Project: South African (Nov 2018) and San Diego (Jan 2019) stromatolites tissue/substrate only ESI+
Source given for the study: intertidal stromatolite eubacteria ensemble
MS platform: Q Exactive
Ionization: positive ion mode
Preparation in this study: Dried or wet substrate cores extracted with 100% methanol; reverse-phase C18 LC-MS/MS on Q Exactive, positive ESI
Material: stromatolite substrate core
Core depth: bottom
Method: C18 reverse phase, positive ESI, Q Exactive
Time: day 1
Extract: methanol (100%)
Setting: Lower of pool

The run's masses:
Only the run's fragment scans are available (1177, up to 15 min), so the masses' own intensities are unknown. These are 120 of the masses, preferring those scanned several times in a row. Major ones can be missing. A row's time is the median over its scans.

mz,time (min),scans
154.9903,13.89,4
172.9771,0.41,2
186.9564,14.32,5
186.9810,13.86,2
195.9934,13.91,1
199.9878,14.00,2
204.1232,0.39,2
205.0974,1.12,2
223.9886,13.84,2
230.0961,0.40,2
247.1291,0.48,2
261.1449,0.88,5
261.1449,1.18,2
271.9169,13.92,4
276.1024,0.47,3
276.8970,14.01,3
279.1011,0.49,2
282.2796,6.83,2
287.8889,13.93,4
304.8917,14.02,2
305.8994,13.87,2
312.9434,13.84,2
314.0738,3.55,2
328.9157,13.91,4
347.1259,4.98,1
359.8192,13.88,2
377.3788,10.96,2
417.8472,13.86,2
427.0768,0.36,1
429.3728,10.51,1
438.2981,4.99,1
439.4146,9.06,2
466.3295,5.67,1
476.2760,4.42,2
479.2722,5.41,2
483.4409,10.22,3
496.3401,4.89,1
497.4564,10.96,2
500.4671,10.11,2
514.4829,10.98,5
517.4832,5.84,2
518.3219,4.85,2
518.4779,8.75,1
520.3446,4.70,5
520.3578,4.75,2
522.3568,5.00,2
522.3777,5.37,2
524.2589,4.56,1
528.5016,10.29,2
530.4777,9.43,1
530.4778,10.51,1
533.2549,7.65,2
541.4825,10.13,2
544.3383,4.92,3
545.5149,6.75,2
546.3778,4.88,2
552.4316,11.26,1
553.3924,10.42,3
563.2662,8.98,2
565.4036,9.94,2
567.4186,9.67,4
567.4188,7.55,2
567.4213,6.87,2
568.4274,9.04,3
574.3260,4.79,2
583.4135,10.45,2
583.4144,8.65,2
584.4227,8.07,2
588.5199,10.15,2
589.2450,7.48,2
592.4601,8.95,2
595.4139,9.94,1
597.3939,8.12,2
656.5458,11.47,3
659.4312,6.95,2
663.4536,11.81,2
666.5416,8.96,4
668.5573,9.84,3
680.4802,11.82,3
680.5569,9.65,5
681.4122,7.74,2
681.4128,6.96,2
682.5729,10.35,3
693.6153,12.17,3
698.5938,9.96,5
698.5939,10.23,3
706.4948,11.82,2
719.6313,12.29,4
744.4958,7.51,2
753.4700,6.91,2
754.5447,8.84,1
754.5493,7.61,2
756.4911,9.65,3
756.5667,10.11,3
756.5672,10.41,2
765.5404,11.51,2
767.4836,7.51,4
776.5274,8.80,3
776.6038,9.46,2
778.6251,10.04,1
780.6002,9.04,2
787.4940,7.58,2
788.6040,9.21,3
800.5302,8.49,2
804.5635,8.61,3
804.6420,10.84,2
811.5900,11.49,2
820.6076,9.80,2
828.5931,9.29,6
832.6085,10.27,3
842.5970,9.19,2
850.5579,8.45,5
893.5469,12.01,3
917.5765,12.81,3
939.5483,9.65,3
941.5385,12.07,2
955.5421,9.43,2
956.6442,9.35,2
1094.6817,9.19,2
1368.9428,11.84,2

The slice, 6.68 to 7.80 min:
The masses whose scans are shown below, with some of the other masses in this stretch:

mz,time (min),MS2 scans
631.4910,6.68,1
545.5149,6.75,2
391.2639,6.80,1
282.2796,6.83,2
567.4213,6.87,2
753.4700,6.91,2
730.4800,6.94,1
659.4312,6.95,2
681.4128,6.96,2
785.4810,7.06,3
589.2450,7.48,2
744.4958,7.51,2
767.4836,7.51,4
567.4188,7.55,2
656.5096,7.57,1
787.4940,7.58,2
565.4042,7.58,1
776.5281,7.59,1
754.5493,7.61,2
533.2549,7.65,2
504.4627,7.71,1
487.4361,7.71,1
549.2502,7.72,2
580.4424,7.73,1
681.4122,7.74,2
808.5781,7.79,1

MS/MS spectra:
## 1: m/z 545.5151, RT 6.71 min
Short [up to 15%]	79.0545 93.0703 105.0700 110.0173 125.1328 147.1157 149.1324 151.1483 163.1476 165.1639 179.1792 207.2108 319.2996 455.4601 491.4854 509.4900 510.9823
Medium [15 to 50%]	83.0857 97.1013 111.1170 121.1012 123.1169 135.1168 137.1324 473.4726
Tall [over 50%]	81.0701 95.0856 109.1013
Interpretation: C33H69O5+; most likely C33H68O5 as [M+H]+. No structure assigned.
Peak formulas, by exact mass: 473.4726 C33H61O+; 455.4601 C33H59+; 179.1792 C13H23+; 165.1639 C12H21+; 163.1476 C12H19+; 151.1483 C11H19+; 149.1324 C11H17+; 137.1324 C10H17+; 135.1168 C10H15+; 125.1328 C9H17+; 123.1169 C9H15+; 121.1012 C9H13+; 111.1170 C8H15+; 109.1013 C8H13+; 105.0700 C8H9+; 97.1013 C7H13+; 95.0856 C7H11+; 83.0857 C6H11+; 81.0701 C6H9+; 79.0545 C6H7+

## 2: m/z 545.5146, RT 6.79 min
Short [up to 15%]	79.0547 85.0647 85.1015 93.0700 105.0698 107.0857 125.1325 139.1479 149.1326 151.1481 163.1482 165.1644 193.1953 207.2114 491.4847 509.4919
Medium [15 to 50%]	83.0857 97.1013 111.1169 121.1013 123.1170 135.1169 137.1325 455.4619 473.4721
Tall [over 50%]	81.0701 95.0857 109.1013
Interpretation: C33H69O5+; most likely C33H68O5 as [M+H]+. No structure assigned.
Peak formulas, by exact mass: 509.4919 C33H65O3+ loss of 2 H2O; 491.4847 C33H63O2+ loss of 3 H2O; 473.4721 C33H61O+; 455.4619 C33H59+; 165.1644 C12H21+; 163.1482 C12H19+; 151.1481 C11H19+; 149.1326 C11H17+; 139.1479 C10H19+; 137.1325 C10H17+; 135.1169 C10H15+; 125.1325 C9H17+; 123.1170 C9H15+; 121.1013 C9H13+; 111.1169 C8H15+; 109.1013 C8H13+; 107.0857 C8H11+; 97.1013 C7H13+; 95.0857 C7H11+; 93.0700 C7H9+; 85.1015 C6H13+; 83.0857 C6H11+; 81.0701 C6H9+; 79.0547 C6H7+

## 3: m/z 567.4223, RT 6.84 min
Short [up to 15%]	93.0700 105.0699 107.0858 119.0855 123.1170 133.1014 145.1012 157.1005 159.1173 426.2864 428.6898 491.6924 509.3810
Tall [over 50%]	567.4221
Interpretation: C40H55O2+; most likely C40H54O2 as [M+H]+. No structure assigned. Class: Prenol lipids. A better scan would help confirm this.
Peak formulas, by exact mass: 567.4221 C40H55O2+ (precursor); 159.1173 C12H15+; 157.1005 C12H13+; 145.1012 C11H13+; 133.1014 C10H13+; 123.1170 C9H15+; 119.0855 C9H11+; 107.0858 C8H11+; 105.0699 C8H9+; 93.0700 C7H9+
Candidates for C40H54O2 [M+H]+, with the chance of each: 0.10 Diatoxanthin, CC(C#CC1=C(C)CC(O)CC1(C)C)=CC=CC(C)=CC=CC=C(C)C=CC=C(C)C=CC1=C(C)CC(O)CC1(C)C; 0.90 other

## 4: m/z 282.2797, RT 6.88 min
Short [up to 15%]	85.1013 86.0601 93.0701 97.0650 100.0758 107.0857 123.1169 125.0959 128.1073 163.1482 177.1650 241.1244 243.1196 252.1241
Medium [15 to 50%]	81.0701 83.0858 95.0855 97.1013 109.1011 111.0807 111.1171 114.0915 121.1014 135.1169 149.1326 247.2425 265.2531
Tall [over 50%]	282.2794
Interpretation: C18H35NO, [M+H]+: FA 18:1 amide or an isomer (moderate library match). The chain is known only by its carbons and double bonds.
Peak formulas, by exact mass: 282.2794 C18H36NO+ (precursor); 265.2531 C18H33O+ loss of NH3; 247.2425 C18H31+ loss of H2O + NH3; 149.1326 C11H17+; 135.1169 C10H15+; 128.1073 C7H14NO+; 125.0959 C8H13O+; 123.1169 C9H15+; 121.1014 C9H13+; 114.0915 C6H12NO+; 111.1171 C8H15+; 111.0807 C7H11O+; 109.1011 C8H13+; 107.0857 C8H11+; 100.0758 C5H10NO+; 97.1013 C7H13+; 97.0650 C6H9O+; 95.0855 C7H11+; 86.0601 C4H8NO+; 85.1013 C6H13+; 83.0858 C6H11+; 81.0701 C6H9+

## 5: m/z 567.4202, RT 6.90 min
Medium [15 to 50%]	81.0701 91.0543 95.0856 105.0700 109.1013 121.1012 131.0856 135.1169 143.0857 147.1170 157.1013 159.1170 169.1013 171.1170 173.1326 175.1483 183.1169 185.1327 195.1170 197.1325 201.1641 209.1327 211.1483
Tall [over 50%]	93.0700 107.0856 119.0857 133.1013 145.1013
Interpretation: Composition C40H55O2+; not identified further. Class: Prenol lipids.
Peak formulas, by exact mass: 211.1483 C16H19+; 209.1327 C16H17+; 201.1641 C15H21+; 197.1325 C15H17+; 195.1170 C15H15+; 185.1327 C14H17+; 183.1169 C14H15+; 175.1483 C13H19+; 173.1326 C13H17+; 171.1170 C13H15+; 169.1013 C13H13+; 159.1170 C12H15+; 157.1013 C12H13+; 147.1170 C11H15+; 145.1013 C11H13+; 143.0857 C11H11+; 135.1169 C10H15+; 133.1013 C10H13+; 131.0856 C10H11+; 121.1012 C9H13+; 119.0857 C9H11+; 109.1013 C8H13+; 107.0856 C8H11+; 105.0700 C8H9+; 95.0856 C7H11+; 93.0700 C7H9+; 91.0543 C7H7+; 81.0701 C6H9+

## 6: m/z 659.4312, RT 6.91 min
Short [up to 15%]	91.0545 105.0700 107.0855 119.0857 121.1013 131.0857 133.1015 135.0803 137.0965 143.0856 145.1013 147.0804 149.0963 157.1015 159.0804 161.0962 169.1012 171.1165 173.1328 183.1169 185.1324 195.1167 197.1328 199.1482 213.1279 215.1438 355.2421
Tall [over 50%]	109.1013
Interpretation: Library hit: Fucoxanthin; C42H58O6; [M+H]+; CC(=O)OC1CC(C)(C)C(=C=CC(C)=CC=CC(C)=CC=CC=C(C)C=CC=C(C)C(=O)CC23OC2(C)CC(O)CC3(C)C)C(C)(O)C1. Compound class: Lipids and lipid-like molecules / Prenol lipids.
Peak formulas, by exact mass: 355.2421 C27H31+; 215.1438 C15H19O+; 213.1279 C15H17O+; 199.1482 C15H19+; 197.1328 C15H17+; 195.1167 C15H15+; 185.1324 C14H17+; 183.1169 C14H15+; 173.1328 C13H17+; 171.1165 C13H15+; 169.1012 C13H13+; 161.0962 C11H13O+; 159.0804 C11H11O+; 157.1015 C12H13+; 149.0963 C10H13O+; 147.0804 C10H11O+; 145.1013 C11H13+; 143.0856 C11H11+; 137.0965 C9H13O+; 135.0803 C9H11O+; 133.1015 C10H13+; 131.0857 C10H11+; 121.1013 C9H13+; 119.0857 C9H11+; 109.1013 C8H13+; 107.0855 C8H11+; 105.0700 C8H9+

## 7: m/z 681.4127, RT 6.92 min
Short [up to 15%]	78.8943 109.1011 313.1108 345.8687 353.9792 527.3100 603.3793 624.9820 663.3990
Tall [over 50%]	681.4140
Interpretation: Elutes with scan 6, and the two masses fit one molecule, C42H58O6, as [M+H]+ there and [M+Na]+ here. The ion is then C42H58NaO6+.

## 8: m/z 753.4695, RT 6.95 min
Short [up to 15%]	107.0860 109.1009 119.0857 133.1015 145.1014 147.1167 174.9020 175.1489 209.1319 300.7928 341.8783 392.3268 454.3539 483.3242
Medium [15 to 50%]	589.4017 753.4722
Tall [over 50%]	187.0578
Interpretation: Tentative composition C46H66NaO7+.
Peak formulas, by exact mass: 753.4722 C46H66NaO7+ (precursor); 589.4017 C40H54NaO2+; 209.1319 C16H17+; 187.0578 C6H12NaO5+; 175.1489 C13H19+; 147.1167 C11H15+; 145.1014 C11H13+; 133.1015 C10H13+; 119.0857 C9H11+; 109.1009 C8H13+; 107.0860 C8H11+
Candidates for C46H66O7 [M+Na]+, with the chance of each: 0.15 Myxoxanthophyll, CC(C=CC=C(C)C=CC=C(C)C=CC(OC1OC(C)C(O)C(O)C1O)C(C)(C)O)=CC=CC=C(C)C=CC=C(C)C=CC1=C(C)CC(O)CC1(C)C; 0.85 other

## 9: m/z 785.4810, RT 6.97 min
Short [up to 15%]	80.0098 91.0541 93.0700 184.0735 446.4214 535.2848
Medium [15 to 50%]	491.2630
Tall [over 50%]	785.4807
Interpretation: Low-mass fragments fit 93.0700 C7H9+, 91.0541 C7H7+. Formula: undetermined. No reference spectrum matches.

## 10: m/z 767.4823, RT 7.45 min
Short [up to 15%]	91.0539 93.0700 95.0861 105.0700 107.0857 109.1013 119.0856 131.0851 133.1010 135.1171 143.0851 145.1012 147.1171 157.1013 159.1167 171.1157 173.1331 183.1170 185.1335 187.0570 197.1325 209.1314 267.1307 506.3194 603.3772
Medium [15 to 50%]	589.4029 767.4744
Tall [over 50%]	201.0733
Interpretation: C47H68NaO7+; most likely C47H68O7 as [M+Na]+. No structure assigned. Class: Prenol lipids.
Peak formulas, by exact mass: 589.4029 C40H54NaO2+; 201.0733 C7H14NaO5+; 187.0570 C6H12NaO5+; 159.1167 C12H15+; 157.1013 C12H13+; 145.1012 C11H13+; 135.1171 C10H15+; 119.0856 C9H11+; 107.0857 C8H11+; 105.0700 C8H9+; 93.0700 C7H9+

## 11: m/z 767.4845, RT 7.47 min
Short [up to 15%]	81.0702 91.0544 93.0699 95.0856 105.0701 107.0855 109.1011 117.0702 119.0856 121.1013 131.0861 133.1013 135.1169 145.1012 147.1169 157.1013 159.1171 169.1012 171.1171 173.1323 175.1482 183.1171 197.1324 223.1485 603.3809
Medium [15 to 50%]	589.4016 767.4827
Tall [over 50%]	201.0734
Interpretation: C47H68NaO7+; most likely C47H68O7 as [M+Na]+. No structure assigned.
Peak formulas, by exact mass: 767.4827 C47H68NaO7+ (precursor); 589.4016 C40H54NaO2+; 201.0734 C7H14NaO5+; 159.1171 C12H15+; 145.1012 C11H13+; 133.1013 C10H13+; 119.0856 C9H11+; 107.0855 C8H11+; 93.0699 C7H9+

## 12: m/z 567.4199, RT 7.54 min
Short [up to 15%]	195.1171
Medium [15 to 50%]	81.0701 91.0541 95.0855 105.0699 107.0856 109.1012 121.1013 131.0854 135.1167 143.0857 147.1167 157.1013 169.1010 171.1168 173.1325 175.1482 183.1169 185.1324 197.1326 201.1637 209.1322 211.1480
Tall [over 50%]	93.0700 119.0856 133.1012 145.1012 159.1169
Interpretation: Composition C40H55O2+; not identified further.
Peak formulas, by exact mass: 211.1480 C16H19+; 209.1322 C16H17+; 201.1637 C15H21+; 197.1326 C15H17+; 195.1171 C15H15+; 185.1324 C14H17+; 183.1169 C14H15+; 175.1482 C13H19+; 173.1325 C13H17+; 171.1168 C13H15+; 169.1010 C13H13+; 159.1169 C12H15+; 157.1013 C12H13+; 147.1167 C11H15+; 145.1012 C11H13+; 143.0857 C11H11+; 135.1167 C10H15+; 133.1012 C10H13+; 131.0854 C10H11+; 121.1013 C9H13+; 119.0856 C9H11+; 109.1012 C8H13+; 107.0856 C8H11+; 105.0699 C8H9+; 95.0855 C7H11+; 93.0700 C7H9+; 91.0541 C7H7+; 81.0701 C6H9+

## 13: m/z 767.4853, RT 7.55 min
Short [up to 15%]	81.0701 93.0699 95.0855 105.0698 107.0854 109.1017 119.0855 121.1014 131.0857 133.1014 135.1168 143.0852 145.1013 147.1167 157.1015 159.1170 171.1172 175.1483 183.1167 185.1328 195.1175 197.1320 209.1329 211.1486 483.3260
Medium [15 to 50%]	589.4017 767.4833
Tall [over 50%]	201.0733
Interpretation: C47H68NaO7+; most likely C47H68O7 as [M+Na]+. No structure assigned.
Peak formulas, by exact mass: 767.4833 C47H68NaO7+ (precursor); 589.4017 C40H54NaO2+; 201.0733 C7H14NaO5+; 159.1170 C12H15+; 157.1015 C12H13+; 145.1013 C11H13+; 133.1014 C10H13+; 119.0855 C9H11+; 107.0854 C8H11+; 93.0699 C7H9+

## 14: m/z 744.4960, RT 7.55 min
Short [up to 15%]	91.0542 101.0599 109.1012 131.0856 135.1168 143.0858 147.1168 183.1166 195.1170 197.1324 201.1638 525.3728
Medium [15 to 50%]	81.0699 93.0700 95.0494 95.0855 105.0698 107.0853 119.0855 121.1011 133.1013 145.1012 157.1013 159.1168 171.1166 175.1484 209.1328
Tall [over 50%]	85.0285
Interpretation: Low-mass fragments fit 171.1166 C13H15+, 159.1168 C12H15+, 157.1013 C12H13+, 147.1168 C11H15+, 145.1012 C11H13+, 143.0858 C11H11+, 135.1168 C10H15+, 133.1013 C10H13+, 131.0856 C10H11+, 121.1011 C9H13+, 119.0855 C9H11+, 109.1012 C8H13+, 107.0853 C8H11+, 105.0698 C8H9+, 101.0599 C5H9O2+, 95.0855 C7H11+, 95.0494 C6H7O+, 93.0700 C7H9+, 91.0542 C7H7+, 85.0285 C4H5O2+, 81.0699 C6H9+. Candidate ion formulas, none certain: C43H71NO7P+, score 0.39. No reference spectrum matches.

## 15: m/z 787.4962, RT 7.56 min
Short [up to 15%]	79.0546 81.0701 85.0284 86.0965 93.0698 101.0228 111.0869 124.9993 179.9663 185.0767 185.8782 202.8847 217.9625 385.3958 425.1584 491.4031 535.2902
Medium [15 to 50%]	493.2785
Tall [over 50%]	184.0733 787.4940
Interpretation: Low-mass fragments fit 86.0965 C5H12N+, 81.0701 C6H9+. Formula: undetermined. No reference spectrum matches.

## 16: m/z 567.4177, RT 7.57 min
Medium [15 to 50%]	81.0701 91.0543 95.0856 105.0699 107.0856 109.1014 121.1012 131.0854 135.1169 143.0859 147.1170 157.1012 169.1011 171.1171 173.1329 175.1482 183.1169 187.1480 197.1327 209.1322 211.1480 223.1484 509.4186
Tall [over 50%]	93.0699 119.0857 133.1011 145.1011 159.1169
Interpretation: C40H55O2+; most likely C40H54O2 as [M+H]+. No structure assigned. Class: Prenol lipids.
Peak formulas, by exact mass: 223.1484 C17H19+; 211.1480 C16H19+; 209.1322 C16H17+; 197.1327 C15H17+; 187.1480 C14H19+; 183.1169 C14H15+; 175.1482 C13H19+; 173.1329 C13H17+; 171.1171 C13H15+; 169.1011 C13H13+; 159.1169 C12H15+; 157.1012 C12H13+; 147.1170 C11H15+; 145.1011 C11H13+; 143.0859 C11H11+; 135.1169 C10H15+; 133.1011 C10H13+; 131.0854 C10H11+; 121.1012 C9H13+; 119.0857 C9H11+; 109.1014 C8H13+; 107.0856 C8H11+; 105.0699 C8H9+; 95.0856 C7H11+; 93.0699 C7H9+; 91.0543 C7H7+; 81.0701 C6H9+
Candidates for C40H54O2 [M+H]+, with the chance of each: 0.11 Diatoxanthin, CC(C#CC1=C(C)CC(O)CC1(C)C)=CC=CC(C)=CC=CC=C(C)C=CC=C(C)C=CC1=C(C)CC(O)CC1(C)C; 0.89 other

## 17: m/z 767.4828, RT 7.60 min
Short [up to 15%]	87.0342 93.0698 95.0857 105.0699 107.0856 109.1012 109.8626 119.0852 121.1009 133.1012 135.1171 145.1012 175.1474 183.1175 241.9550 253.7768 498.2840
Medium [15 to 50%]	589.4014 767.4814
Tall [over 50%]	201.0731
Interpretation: C47H68NaO7+; most likely C47H68O7 as [M+Na]+. No structure assigned. Class: Prenol lipids.
Peak formulas, by exact mass: 767.4814 C47H68NaO7+ (precursor); 589.4014 C40H54NaO2+; 201.0731 C7H14NaO5+; 145.1012 C11H13+; 135.1171 C10H15+; 133.1012 C10H13+; 121.1009 C9H13+; 119.0852 C9H11+; 109.1012 C8H13+; 107.0856 C8H11+; 105.0699 C8H9+; 95.0857 C7H11+

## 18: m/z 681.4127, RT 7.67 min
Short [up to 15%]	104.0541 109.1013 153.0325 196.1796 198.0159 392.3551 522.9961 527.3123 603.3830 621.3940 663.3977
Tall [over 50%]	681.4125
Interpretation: [M+Na]+ of C42H58O6; probably Fucoxanthin, CC(=O)OC1CC(C)(C)C(=C=CC(C)=CC=CC(C)=CC=CC=C(C)C=CC=C(C)C(=O)CC23OC2(C)CC(O)CC3(C)C)C(C)(O)C1 or a near isomer. Class: Prenol lipids.
Peak formulas, by exact mass: 681.4125 C42H58NaO6+ (precursor); 527.3123 C33H44NaO4+; 198.0159 C8H6O6+•; 109.1013 C8H13+
Candidates for C42H58O6 [M+Na]+, with the chance of each: 0.42 Fucoxanthin, CC(=O)OC1CC(C)(C)C(=C=CC(C)=CC=CC(C)=CC=CC=C(C)C=CC=C(C)C(=O)CC23OC2(C)CC(O)CC3(C)C)C(C)(O)C1; 0.05 CC(=O)OC1CC(C)(C)C2(C=CC(C)=CC=CC(C)=CC=CC=C(C)C=CC=C(C)C(=O)CC34OC3(C)CC(O)CC4(C)C)OC2(C)C1; 0.04 CC(=O)OC1CC(C)(C)C(=CCC(C)=CC=CC(C)=CC=CC=C(C)C=CC=C(C)C(=O)CC23OC2(C)CC(O)CC32CC2)C(C)(O)C1; 0.04 CC(=O)OC1CC(C)(C)C(=CCC(C)=CC=CC(C)=CC=CC=C(C)C=CC=C(C)C(=O)CC23OC2(C)CC(O)C2CC23C)C(C)(O)C1; 0.03 CC(=O)OC1CC(C)(C)C(=CCC(C)=CC=CC(C)=CCCC=C(C)C=CC=C(C)C(=O)CC23OC2(C)CC(O)C2CC23C)C2(O)CC12; 0.42 other

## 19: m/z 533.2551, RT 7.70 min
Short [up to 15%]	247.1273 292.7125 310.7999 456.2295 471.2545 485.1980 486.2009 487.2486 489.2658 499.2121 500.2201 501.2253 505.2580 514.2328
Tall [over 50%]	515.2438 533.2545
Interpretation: C33H33N4O3+; most likely C33H32N4O3 as [M+H]+. No structure assigned. Class: Tetrapyrroles and derivatives.
Peak formulas, by exact mass: 533.2545 C33H33N4O3+ (precursor); 515.2438 C33H31N4O2+ loss of H2O; 505.2580 C32H33N4O2+ loss of CO; 500.2201 C32H28N4O2+•; 487.2486 C32H31N4O+ loss of CH2O2

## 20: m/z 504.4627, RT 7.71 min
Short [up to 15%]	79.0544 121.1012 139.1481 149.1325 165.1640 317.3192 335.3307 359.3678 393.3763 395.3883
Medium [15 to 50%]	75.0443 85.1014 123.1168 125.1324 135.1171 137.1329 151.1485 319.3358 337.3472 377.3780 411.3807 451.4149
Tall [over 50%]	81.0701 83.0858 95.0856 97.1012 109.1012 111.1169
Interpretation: A weak lead: MG 26:0;O, C29H58O5, [M+NH4]+.
Peak formulas, by exact mass: 451.4149 C29H55O3+ loss of 2 H2O + NH3; 395.3883 C26H51O2+; 377.3780 C26H49O+; 359.3678 C26H47+; 165.1640 C12H21+; 151.1485 C11H19+; 149.1325 C11H17+; 139.1481 C10H19+; 137.1329 C10H17+; 135.1171 C10H15+; 125.1324 C9H17+; 123.1168 C9H15+; 121.1012 C9H13+; 111.1169 C8H15+; 109.1012 C8H13+; 97.1012 C7H13+; 95.0856 C7H11+; 85.1014 C6H13+; 83.0858 C6H11+; 81.0701 C6H9+; 79.0544 C6H7+; 75.0443 C3H7O2+

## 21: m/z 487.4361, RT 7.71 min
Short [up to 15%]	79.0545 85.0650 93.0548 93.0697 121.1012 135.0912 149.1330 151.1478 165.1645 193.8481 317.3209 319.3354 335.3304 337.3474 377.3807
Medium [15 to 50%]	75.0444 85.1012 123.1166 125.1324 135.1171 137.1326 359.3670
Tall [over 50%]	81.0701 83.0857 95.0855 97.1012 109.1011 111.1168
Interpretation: Elutes with scan 20, and the two masses fit one molecule, C29H58O5, as [M+NH4]+ there and [M+H]+ here. That would make the ion C29H59O5+.
Peak formulas, by exact mass: 359.3670 C26H47+; 337.3474 C23H45O+; 165.1645 C12H21+; 151.1478 C11H19+; 149.1330 C11H17+; 137.1326 C10H17+; 135.1171 C10H15+; 125.1324 C9H17+; 123.1166 C9H15+; 121.1012 C9H13+; 111.1168 C8H15+; 109.1011 C8H13+; 97.1012 C7H13+; 95.0855 C7H11+; 93.0697 C7H9+; 93.0548 C3H9O3+; 85.1012 C6H13+; 85.0650 C5H9O+; 83.0857 C6H11+; 81.0701 C6H9+; 79.0545 C6H7+; 75.0444 C3H7O2+

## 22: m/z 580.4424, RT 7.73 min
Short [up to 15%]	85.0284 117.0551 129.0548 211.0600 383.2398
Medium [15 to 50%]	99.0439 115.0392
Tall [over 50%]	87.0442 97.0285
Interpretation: C30H62NO9+; most likely C30H58O9 as [M+NH4]+. No structure assigned.
Peak formulas, by exact mass: 211.0600 C10H11O5+; 129.0548 C6H9O3+; 117.0551 C5H9O3+; 115.0392 C5H7O3+; 99.0439 C5H7O2+; 97.0285 C5H5O2+; 87.0442 C4H7O2+; 85.0284 C4H5O2+

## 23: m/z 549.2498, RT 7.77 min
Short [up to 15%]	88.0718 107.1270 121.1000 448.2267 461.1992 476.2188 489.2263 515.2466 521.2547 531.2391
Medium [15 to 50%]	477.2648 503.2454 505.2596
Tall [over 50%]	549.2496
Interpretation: Tentative composition C33H33N4O4+.
Peak formulas, by exact mass: 549.2496 C33H33N4O4+ (precursor); 531.2391 C33H31N4O3+ loss of H2O; 521.2547 C32H33N4O3+ loss of CO; 505.2596 C32H33N4O2+ loss of CO2; 503.2454 C32H31N4O2+ loss of CH2O2; 489.2263 C31H29N4O2+ loss of C2H4O2; 477.2648 C31H33N4O+ loss of C2O3; 476.2188 C30H28N4O2+•; 448.2267 C31H30NO2+
Candidates for C33H32N4O4 [M+H]+, with the chance of each: 0.09 C=Cc1c(C)c2cc3nc4c5c6[nH]c(cc7nc(cc1[nH]2)C(C)=C7CC)c(C)c6C(=O)OC5(O)C(=O)CCC4C3C; 0.05 C=CC1=C(C)c2cc3[nH]c(c4c5[nH]c(cc6nc(cc1n2)C(C)=C6CC)c(C)c5C(=O)OC4=O)C(CCC=O)C3C (in silico); 0.86 other

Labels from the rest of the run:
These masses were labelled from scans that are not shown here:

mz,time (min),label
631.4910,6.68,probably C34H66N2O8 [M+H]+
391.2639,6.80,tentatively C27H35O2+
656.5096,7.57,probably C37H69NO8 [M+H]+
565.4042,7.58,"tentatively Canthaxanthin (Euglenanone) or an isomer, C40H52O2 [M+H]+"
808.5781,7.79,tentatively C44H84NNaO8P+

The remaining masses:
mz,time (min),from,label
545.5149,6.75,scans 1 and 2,probably C33H68O5 [M+H]+
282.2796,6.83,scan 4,"tentatively FA 18:1 amide or an isomer, C18H35NO [M+H]+, usually a lab contaminant"
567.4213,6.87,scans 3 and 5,probably C40H54O2 [M+H]+
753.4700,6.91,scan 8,tentatively C46H66NaO7+
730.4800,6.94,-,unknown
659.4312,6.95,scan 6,"putatively Fucoxanthin, C42H58O6 [M+H]+"
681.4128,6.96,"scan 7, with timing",probably [M+Na]+ of the molecule that gives 659.4312 (putatively Fucoxanthin)
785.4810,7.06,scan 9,unknown
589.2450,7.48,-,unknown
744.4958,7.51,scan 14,unknown
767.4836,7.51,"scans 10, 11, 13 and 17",probably C47H68O7 [M+Na]+
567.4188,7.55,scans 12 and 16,probably C40H54O2 [M+H]+
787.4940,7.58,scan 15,unknown
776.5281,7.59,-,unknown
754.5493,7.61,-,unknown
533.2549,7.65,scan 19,probably C33H32N4O3 [M+H]+
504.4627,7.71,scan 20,"tentatively MG 26:0;O, C29H58O5 [M+NH4]+"
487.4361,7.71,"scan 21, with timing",probably [M+H]+ of the molecule that gives 504.4627 (tentatively MG 26:0;O)
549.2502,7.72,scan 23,tentatively C33H33N4O4+
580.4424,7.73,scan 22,probably C30H58O9 [M+NH4]+
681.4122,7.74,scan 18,"likely Fucoxanthin or an isomer, C42H58O6 [M+Na]+"

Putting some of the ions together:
- At 6.95 min, 2 masses probably come from one molecule, putatively Fucoxanthin (C42H58O6): 659.4312 [M+H]+ and 681.4128 [M+Na]+.
- At 7.71 min, 2 masses probably come from one molecule, tentatively MG 26:0;O (C29H58O5): 504.4627 [M+NH4]+ and 487.4361 [M+H]+.